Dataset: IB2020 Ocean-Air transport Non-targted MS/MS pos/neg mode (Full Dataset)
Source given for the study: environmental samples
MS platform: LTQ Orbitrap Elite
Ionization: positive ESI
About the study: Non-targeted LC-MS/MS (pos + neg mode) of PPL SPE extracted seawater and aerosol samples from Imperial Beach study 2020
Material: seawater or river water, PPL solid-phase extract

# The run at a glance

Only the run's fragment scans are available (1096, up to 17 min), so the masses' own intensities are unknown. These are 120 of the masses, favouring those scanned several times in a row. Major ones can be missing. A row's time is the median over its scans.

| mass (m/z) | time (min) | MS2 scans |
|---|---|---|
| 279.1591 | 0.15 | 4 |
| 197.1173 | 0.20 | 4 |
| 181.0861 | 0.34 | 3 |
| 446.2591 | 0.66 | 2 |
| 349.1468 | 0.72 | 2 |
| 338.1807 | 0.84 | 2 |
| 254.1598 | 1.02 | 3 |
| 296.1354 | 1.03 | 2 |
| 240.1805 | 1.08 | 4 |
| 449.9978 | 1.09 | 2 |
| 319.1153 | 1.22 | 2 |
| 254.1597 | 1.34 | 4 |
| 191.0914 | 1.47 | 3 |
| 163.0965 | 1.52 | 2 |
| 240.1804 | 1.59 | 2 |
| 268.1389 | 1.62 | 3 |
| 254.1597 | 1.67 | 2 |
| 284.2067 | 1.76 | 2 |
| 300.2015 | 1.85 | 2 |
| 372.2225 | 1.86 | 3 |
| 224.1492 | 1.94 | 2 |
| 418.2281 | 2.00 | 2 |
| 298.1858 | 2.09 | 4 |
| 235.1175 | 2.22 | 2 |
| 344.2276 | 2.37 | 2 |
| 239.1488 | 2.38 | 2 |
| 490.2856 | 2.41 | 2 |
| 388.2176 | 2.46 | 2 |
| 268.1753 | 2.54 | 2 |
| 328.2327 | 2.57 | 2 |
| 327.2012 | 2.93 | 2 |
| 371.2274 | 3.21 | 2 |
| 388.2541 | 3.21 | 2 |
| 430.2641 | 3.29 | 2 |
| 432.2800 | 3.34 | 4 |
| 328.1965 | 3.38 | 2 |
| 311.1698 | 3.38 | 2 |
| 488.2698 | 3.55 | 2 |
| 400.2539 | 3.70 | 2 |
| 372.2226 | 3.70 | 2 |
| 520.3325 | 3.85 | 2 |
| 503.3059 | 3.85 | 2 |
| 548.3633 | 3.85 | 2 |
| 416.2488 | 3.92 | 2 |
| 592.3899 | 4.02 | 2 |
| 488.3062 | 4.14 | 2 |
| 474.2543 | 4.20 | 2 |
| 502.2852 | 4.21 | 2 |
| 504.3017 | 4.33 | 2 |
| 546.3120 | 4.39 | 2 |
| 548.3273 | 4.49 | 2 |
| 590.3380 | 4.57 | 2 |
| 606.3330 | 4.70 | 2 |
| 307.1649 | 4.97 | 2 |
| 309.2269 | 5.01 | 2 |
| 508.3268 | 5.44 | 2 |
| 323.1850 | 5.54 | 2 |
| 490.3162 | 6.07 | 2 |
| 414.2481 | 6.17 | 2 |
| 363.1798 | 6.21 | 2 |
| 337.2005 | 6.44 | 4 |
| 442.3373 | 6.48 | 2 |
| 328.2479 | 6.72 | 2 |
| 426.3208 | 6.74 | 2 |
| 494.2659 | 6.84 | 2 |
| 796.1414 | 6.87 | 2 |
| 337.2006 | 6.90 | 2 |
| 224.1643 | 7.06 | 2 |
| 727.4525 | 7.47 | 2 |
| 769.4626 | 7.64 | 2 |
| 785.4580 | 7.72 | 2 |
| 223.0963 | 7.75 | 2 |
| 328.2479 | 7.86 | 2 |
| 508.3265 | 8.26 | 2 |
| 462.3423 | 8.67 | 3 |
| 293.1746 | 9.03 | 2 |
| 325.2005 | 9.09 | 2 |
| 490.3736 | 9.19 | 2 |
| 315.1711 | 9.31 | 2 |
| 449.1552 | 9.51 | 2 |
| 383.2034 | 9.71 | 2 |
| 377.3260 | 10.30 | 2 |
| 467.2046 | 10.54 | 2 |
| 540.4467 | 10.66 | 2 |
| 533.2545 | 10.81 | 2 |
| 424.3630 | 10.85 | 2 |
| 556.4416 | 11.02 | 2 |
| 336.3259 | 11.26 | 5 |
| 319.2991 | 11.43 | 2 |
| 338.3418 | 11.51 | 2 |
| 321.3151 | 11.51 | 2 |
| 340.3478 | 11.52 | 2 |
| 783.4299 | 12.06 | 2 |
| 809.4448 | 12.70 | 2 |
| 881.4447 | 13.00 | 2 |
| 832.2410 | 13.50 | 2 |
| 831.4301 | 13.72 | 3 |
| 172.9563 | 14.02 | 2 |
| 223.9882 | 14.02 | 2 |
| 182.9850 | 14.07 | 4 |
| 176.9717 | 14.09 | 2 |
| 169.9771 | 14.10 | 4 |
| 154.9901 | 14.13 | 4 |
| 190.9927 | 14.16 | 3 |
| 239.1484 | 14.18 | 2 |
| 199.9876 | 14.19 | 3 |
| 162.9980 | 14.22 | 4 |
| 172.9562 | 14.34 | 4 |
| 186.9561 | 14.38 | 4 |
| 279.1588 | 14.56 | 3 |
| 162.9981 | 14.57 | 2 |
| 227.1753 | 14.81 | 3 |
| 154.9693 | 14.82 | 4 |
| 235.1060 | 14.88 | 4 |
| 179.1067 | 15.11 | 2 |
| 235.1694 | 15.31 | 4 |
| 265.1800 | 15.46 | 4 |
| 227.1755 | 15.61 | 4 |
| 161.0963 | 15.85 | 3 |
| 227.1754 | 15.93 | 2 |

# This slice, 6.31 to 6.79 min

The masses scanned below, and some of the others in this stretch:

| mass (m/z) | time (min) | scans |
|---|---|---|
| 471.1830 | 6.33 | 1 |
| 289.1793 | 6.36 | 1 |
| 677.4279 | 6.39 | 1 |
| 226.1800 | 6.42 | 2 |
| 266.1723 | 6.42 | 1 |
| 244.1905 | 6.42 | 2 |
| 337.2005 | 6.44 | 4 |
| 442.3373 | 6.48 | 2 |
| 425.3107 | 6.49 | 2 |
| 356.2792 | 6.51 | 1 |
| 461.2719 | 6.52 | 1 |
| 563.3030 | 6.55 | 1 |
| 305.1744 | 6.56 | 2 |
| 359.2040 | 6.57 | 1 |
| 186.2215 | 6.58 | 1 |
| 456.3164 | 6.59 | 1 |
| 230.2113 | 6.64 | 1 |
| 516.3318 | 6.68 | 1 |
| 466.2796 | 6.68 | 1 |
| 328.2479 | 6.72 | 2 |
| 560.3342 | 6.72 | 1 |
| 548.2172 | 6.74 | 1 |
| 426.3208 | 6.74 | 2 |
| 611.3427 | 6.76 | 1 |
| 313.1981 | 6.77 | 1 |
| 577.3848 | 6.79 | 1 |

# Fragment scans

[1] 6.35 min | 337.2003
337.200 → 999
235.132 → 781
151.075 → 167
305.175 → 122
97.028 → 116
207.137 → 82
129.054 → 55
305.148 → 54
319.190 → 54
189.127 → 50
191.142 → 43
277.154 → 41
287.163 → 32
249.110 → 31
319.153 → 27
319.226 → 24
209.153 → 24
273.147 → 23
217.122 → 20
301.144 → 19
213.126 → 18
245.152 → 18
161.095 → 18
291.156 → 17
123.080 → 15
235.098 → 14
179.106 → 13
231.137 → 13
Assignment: Ion C19H29O5+, likely [M+H]+ of C19H28O5; structure open.
Annotated peaks: 97.028 C5H5O2+; 129.054 C6H9O3+; 151.075 C9H11O2+; 189.127 C13H17O+; 191.142 C13H19O+; 207.137 C13H19O2+; 235.132 C14H19O3+; 287.163 C18H23O3+; 319.190 C19H27O4+; 337.200 C19H29O5+ precursor

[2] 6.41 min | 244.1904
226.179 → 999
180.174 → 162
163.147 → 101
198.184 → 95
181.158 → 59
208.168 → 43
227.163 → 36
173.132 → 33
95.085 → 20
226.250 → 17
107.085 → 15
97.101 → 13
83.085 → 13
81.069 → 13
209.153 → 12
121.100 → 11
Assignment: Ion C13H26NO3+, likely [M+H]+ of C13H25NO3; structure open. Class: Fatty Acyls.
Possible structures for C13H25NO3 [M+H]+ (probability): 0.21 13-amino-13-oxotridecanoic acid, NC(=O)CCCCCCCCCCCC(=O)O (in silico); 0.79 something else
Annotated peaks: 163.147 C12H19+; 180.174 C12H22N+; 181.158 C12H21O+; 198.184 C12H24NO+; 208.168 C13H22NO+; 226.179 C13H24NO2+

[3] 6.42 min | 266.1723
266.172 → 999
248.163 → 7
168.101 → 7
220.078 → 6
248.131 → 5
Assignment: Appears at about the same time as scan 2, and together they fit one molecule, C13H25NO3, as [M+H]+ there and [M+Na]+ here. That would make the ion C13H25NNaO3+.

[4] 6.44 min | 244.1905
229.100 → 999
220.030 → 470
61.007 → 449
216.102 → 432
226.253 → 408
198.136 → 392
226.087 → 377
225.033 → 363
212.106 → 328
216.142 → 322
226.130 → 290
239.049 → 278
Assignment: Composition C13H26NO3+; not identified further. A better scan would help confirm this.

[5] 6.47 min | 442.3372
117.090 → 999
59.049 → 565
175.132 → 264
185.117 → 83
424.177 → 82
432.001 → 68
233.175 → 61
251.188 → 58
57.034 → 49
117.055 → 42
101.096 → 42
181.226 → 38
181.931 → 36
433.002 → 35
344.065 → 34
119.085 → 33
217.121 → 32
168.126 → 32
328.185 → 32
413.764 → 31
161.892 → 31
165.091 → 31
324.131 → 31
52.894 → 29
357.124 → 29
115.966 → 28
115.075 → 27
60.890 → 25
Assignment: [M+NH4]+ of C21H44O8, probably PPG (7), CC(O)COC(C)COC(C)COC(C)COC(C)COC(C)COC(C)CO. Class: Organooxygen compounds.
Possible structures for C21H44O8 [M+NH4]+ (probability): 0.82 PPG (7), CC(O)COC(C)COC(C)COC(C)COC(C)COC(C)COC(C)CO; 0.03 CC(O)COCC(C)OCC(C)OCC(C)OCC(C)OCC(C)OCC(C)O; 0.15 something else
Annotated peaks: 57.034 C3H5O+; 59.049 C3H7O+; 101.096 C6H13O+; 117.055 C5H9O3+; 117.090 C6H13O2+; 175.132 C9H19O3+

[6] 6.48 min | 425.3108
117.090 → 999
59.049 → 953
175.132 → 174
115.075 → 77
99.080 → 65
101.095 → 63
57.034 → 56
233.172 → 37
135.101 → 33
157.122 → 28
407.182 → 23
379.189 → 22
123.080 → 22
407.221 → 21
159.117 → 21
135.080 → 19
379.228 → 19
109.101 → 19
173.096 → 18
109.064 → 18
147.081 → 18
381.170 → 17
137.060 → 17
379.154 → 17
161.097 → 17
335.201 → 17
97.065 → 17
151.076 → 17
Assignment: Elutes with scan 5, and together they fit one molecule, C21H44O8, as [M+NH4]+ there and [M+H]+ here. [M+H]+ of C21H44O8, probably PPG (7), CC(O)COC(C)COC(C)COC(C)COC(C)COC(C)COC(C)CO. Class: Organooxygen compounds.
Possible structures for C21H44O8 [M+H]+ (probability): 0.90 PPG (7), CC(O)COC(C)COC(C)COC(C)COC(C)COC(C)COC(C)CO; 0.10 something else
Annotated peaks: 57.034 C3H5O+; 59.049 C3H7O+; 99.080 C6H11O+; 101.095 C6H13O+; 115.075 C6H11O2+; 117.090 C6H13O2+; 175.132 C9H19O3+

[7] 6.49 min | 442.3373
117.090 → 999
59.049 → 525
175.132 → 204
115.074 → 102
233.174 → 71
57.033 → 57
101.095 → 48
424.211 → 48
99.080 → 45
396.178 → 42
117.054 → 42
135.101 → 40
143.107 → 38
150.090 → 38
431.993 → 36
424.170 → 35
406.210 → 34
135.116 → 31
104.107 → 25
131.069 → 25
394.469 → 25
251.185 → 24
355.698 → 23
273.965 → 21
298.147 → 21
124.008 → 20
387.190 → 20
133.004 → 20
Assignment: [M+NH4]+ of C21H44O8, probably PPG (7), CC(O)COC(C)COC(C)COC(C)COC(C)COC(C)COC(C)CO. Class: Organooxygen compounds.
Possible structures for C21H44O8 [M+NH4]+ (probability): 0.83 PPG (7), CC(O)COC(C)COC(C)COC(C)COC(C)COC(C)COC(C)CO; 0.03 CC(O)COCC(C)OCC(C)OCC(C)OCC(C)OCC(C)OCC(C)O; 0.14 something else
Annotated peaks: 57.033 C3H5O+; 59.049 C3H7O+; 99.080 C6H11O+; 101.095 C6H13O+; 115.074 C6H11O2+; 117.054 C5H9O3+; 117.090 C6H13O2+; 175.132 C9H19O3+; 233.174 C12H25O4+

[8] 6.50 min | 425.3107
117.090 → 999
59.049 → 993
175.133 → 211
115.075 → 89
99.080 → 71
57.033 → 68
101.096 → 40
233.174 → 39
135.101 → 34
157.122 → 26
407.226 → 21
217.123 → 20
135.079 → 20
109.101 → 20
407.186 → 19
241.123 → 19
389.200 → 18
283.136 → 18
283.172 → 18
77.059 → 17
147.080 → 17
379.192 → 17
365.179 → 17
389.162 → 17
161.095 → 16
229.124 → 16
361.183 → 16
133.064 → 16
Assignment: Elutes with scan 5, and together they fit one molecule, C21H44O8, as [M+NH4]+ there and [M+H]+ here. Formula C21H44O8, ion [M+H]+. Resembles PPG (7) (CC(O)COC(C)COC(C)COC(C)COC(C)COC(C)COC(C)CO) but not peak for peak; possibly an isomer. (Organic oxygen compounds / Organooxygen compounds).
Annotated peaks: 57.033 C3H5O+; 59.049 C3H7O+; 99.080 C6H11O+; 115.075 C6H11O2+; 117.090 C6H13O2+; 175.133 C9H19O3+; 233.174 C12H25O4+

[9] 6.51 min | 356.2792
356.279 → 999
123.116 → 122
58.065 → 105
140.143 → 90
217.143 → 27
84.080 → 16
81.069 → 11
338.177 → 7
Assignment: Composition C20H38NO4+; not identified further. Class: Fatty Acyls.
Annotated peaks: 58.065 C3H8N+; 81.069 C6H9+; 84.080 C5H10N+; 123.116 C9H15+; 140.143 C9H18N+; 217.143 C11H21O4+; 356.279 C20H38NO4+ precursor

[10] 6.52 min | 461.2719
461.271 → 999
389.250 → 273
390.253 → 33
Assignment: [M+Na]+ of C21H42O9; a weak lead is CCCCCCOCCOCCOCCOCCOCCOCCOCCC(=O)O or something close to it. Class: Carboxylic acids and derivatives.
Possible structures for C21H42O9 [M+Na]+ (probability): 0.38 CCCCCCOCCOCCOCCOCCOCCOCCOCCC(=O)O; 0.17 CC(O)COC(C)COC(C)COC(C)COC(C)COC(C)COCCC(=O)O; 0.03 CC(O)COC(C)COC(C)COC(C)COC(C)COC(C)COC(C)C(=O)O (in silico); 0.42 something else
Annotated peaks: 389.250 C18H38NaO7+; 461.271 C21H42NaO9+ precursor

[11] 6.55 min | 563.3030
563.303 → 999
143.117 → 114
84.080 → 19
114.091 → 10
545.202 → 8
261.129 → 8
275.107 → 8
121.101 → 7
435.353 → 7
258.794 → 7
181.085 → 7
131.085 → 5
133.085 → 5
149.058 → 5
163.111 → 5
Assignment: Ranked ion formulas (unconfirmed): C23H43N6O10+ 0.11. Fragments with one fitting formula: 143.117 C7H15N2O+, 121.101 C9H13+, 114.091 C6H12NO+, 84.080 C5H10N+. Often a marker: 84.080 (lysine or pipecolate immonium); isomers are possible.

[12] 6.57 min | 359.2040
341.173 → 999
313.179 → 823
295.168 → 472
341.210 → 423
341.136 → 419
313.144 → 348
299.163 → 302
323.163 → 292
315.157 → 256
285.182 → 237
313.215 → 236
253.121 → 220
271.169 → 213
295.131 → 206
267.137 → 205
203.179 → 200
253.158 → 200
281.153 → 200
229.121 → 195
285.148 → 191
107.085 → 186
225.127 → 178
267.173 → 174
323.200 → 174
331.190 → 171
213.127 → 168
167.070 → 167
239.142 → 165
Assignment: Likely calcium adduct ion: CaC16H35N2O2S+.

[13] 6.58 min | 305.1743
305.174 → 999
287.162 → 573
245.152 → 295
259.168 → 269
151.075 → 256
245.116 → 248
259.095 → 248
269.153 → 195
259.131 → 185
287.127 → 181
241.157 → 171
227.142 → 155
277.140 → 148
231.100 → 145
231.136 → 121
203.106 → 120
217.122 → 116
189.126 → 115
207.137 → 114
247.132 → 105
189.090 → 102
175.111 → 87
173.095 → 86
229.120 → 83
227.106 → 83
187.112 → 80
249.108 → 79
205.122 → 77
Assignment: Composition C18H25O4+; not identified further.
Annotated peaks: 151.075 C9H11O2+; 173.095 C12H13O+; 175.111 C12H15O+; 187.112 C13H15O+; 189.090 C12H13O2+; 189.126 C13H17O+; 203.106 C13H15O2+; 205.122 C13H17O2+; 207.137 C13H19O2+; 217.122 C14H17O2+; 227.106 C15H15O2+; 227.142 C16H19O+; 229.120 C15H17O2+; 231.100 C14H15O3+; 231.136 C15H19O2+; 241.157 C17H21O+; 245.116 C15H17O3+; 245.152 C16H21O2+; 247.132 C15H19O3+; 259.131 C16H19O3+; 259.168 C17H23O2+; 287.162 C18H23O3+; 305.174 C18H25O4+ precursor

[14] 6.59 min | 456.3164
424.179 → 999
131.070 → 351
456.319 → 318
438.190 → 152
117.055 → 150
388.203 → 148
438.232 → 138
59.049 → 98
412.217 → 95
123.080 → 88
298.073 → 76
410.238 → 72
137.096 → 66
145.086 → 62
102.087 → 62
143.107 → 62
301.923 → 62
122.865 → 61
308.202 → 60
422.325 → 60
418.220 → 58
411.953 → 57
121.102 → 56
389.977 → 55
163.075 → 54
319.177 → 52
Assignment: Appears at about the same time as scan 10, and together they fit one molecule, C21H42O9, as [M+Na]+ there and [M+NH4]+ here. That would make the ion C21H46NO9+.

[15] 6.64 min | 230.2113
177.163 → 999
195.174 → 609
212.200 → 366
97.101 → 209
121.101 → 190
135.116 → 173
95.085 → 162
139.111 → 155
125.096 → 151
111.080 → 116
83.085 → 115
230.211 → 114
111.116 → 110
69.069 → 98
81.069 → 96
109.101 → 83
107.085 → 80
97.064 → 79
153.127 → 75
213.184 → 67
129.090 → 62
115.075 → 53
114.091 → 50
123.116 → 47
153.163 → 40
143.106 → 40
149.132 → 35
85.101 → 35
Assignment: Ion C13H28NO2+, likely [M+H]+ of C13H27NO2; structure open. Class: Fatty Acyls.
Possible structures for C13H27NO2 [M+H]+ (probability): 0.07 NC(=O)CCCCCCCCCCCCO (in silico); 0.05 13-amino-tridecanoic acid, NCCCCCCCCCCCCC(=O)O; 0.05 12-aminotridecanoic acid, CC(N)CCCCCCCCCCC(=O)O; 0.83 something else
Annotated peaks: 69.069 C5H9+; 81.069 C6H9+; 83.085 C6H11+; 95.085 C7H11+; 97.064 C6H9O+; 97.101 C7H13+; 107.085 C8H11+; 109.101 C8H13+; 111.080 C7H11O+; 111.116 C8H15+; 114.091 C6H12NO+; 115.075 C6H11O2+; 121.101 C9H13+; 123.116 C9H15+; 125.096 C8H13O+; 129.090 C7H13O2+; 135.116 C10H15+; 153.127 C10H17O+; 153.163 C11H21+; 177.163 C13H21+; 195.174 C13H23O+; 212.200 C13H26NO+; 213.184 C13H25O2+; 230.211 C13H28NO2+ precursor

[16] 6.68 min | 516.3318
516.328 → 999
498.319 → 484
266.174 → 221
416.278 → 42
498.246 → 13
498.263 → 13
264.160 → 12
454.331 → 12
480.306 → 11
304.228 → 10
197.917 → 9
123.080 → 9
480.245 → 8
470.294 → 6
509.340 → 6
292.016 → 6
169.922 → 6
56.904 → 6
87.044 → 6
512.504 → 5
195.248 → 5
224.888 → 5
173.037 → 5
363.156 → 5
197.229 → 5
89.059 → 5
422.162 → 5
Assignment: Ion C30H46NO6+, likely [M+H]+ of C30H45NO6; structure open.
Annotated peaks: 266.174 C15H24NO3+; 416.278 C25H38NO4+; 498.319 C30H44NO5+; 516.328 C30H46NO6+ precursor

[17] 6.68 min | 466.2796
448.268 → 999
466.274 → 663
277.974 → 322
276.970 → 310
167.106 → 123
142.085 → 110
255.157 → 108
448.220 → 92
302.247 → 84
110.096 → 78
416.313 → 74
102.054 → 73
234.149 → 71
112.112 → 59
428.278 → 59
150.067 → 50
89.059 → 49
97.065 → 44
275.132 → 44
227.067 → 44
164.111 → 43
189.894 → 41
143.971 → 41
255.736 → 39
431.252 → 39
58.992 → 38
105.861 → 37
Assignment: Mass differences fit H2O to 448.268. Fragments with one fitting formula: 167.106 C10H15O2+, 142.085 C7H12NO2+, 112.112 C7H14N+, 110.096 C7H12N+, 102.054 C4H8NO2+.

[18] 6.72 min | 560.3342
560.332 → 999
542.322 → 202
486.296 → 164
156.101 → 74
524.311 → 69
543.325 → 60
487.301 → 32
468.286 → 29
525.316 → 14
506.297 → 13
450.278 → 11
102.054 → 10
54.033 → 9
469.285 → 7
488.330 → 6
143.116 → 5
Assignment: Mass differences fit H2O to 542.322, 2 H2O to 524.311. Fragments with one fitting formula: 156.101 C8H14NO2+.

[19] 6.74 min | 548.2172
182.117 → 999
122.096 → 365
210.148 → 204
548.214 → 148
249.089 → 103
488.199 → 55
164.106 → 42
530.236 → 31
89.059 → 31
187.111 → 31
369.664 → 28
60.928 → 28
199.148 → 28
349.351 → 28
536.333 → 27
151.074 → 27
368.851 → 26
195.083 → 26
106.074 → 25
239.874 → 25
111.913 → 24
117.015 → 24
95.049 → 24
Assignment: Ranked ion formulas (unconfirmed): C33H30N3O5+ 0.31. Fragments with one fitting formula: 122.096 C8H12N+.

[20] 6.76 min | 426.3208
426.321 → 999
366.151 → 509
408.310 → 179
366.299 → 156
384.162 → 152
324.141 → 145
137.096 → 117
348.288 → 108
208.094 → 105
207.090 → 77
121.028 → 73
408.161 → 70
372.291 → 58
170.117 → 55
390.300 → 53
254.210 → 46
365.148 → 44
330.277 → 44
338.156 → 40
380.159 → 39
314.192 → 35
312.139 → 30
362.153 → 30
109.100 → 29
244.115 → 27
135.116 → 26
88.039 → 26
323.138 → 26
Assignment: Ion C24H44NO5+, likely [M+H]+ of C24H43NO5; structure open.

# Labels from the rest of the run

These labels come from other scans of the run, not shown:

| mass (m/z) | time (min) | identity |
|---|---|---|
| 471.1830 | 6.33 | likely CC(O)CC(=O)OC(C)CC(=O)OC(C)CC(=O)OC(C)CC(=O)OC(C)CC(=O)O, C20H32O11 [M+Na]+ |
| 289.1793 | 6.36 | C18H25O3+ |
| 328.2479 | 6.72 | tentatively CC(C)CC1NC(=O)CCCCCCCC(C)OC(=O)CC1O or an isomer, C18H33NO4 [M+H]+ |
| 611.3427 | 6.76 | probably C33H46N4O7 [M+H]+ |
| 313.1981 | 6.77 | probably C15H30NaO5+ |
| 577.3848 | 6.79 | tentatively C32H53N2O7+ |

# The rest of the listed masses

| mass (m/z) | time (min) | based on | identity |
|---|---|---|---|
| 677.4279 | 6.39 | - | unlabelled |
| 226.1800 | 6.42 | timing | probably [M+H-H2O]+ of the molecule that gives 244.1905 (C13H25NO3) |
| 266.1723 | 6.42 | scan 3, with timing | probably [M+Na]+ of the molecule that gives 244.1905 (C13H25NO3) |
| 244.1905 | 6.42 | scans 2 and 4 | probably C13H25NO3 [M+H]+ |
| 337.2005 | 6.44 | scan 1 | probably C19H28O5 [M+H]+ |
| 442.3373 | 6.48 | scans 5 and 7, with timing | probably [M+NH4]+ of the molecule that gives 425.3107 (likely PPG (7)), usually a lab contaminant |
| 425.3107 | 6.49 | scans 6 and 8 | likely PPG (7), C21H44O8 [M+H]+, usually a lab contaminant |
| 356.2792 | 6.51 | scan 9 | C20H38NO4+ |
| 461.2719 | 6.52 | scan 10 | tentatively CCCCCCOCCOCCOCCOCCOCCOCCOCCC(=O)O or an isomer, C21H42O9 [M+Na]+, usually a lab contaminant |
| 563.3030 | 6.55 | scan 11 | unlabelled |
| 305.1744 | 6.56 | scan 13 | C18H25O4+ |
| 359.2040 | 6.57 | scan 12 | probably a calcium adduct ion |
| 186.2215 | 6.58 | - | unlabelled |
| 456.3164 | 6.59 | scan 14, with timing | probably [M+NH4]+ of the molecule that gives 461.2719 (tentatively CCCCCCOCCOCCOCCOCCOCCOCCOCCC(=O)O or an isomer), usually a lab contaminant |
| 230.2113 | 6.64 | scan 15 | probably C13H27NO2 [M+H]+ |
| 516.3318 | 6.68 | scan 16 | probably C30H45NO6 [M+H]+ |
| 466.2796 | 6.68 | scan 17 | unlabelled |
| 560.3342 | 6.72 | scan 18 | unlabelled |
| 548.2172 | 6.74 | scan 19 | unlabelled |
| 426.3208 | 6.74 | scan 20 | probably C24H43NO5 [M+H]+ |

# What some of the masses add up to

- At 6.42 min, 3 masses probably come from one molecule, C13H25NO3: 244.1905 [M+H]+, 266.1723 [M+Na]+ and 226.1800 [M+H-H2O]+.
- At 6.49 min, 2 masses probably come from one molecule, likely PPG (7) (C21H44O8), usually a lab contaminant: 425.3107 [M+H]+ and 442.3373 [M+NH4]+.
- At 6.52 min, 2 masses probably come from one molecule, tentatively CCCCCCOCCOCCOCCOCCOCCOCCOCCC(=O)O or an isomer (C21H42O9), usually a lab contaminant: 461.2719 [M+Na]+ and 456.3164 [M+NH4]+.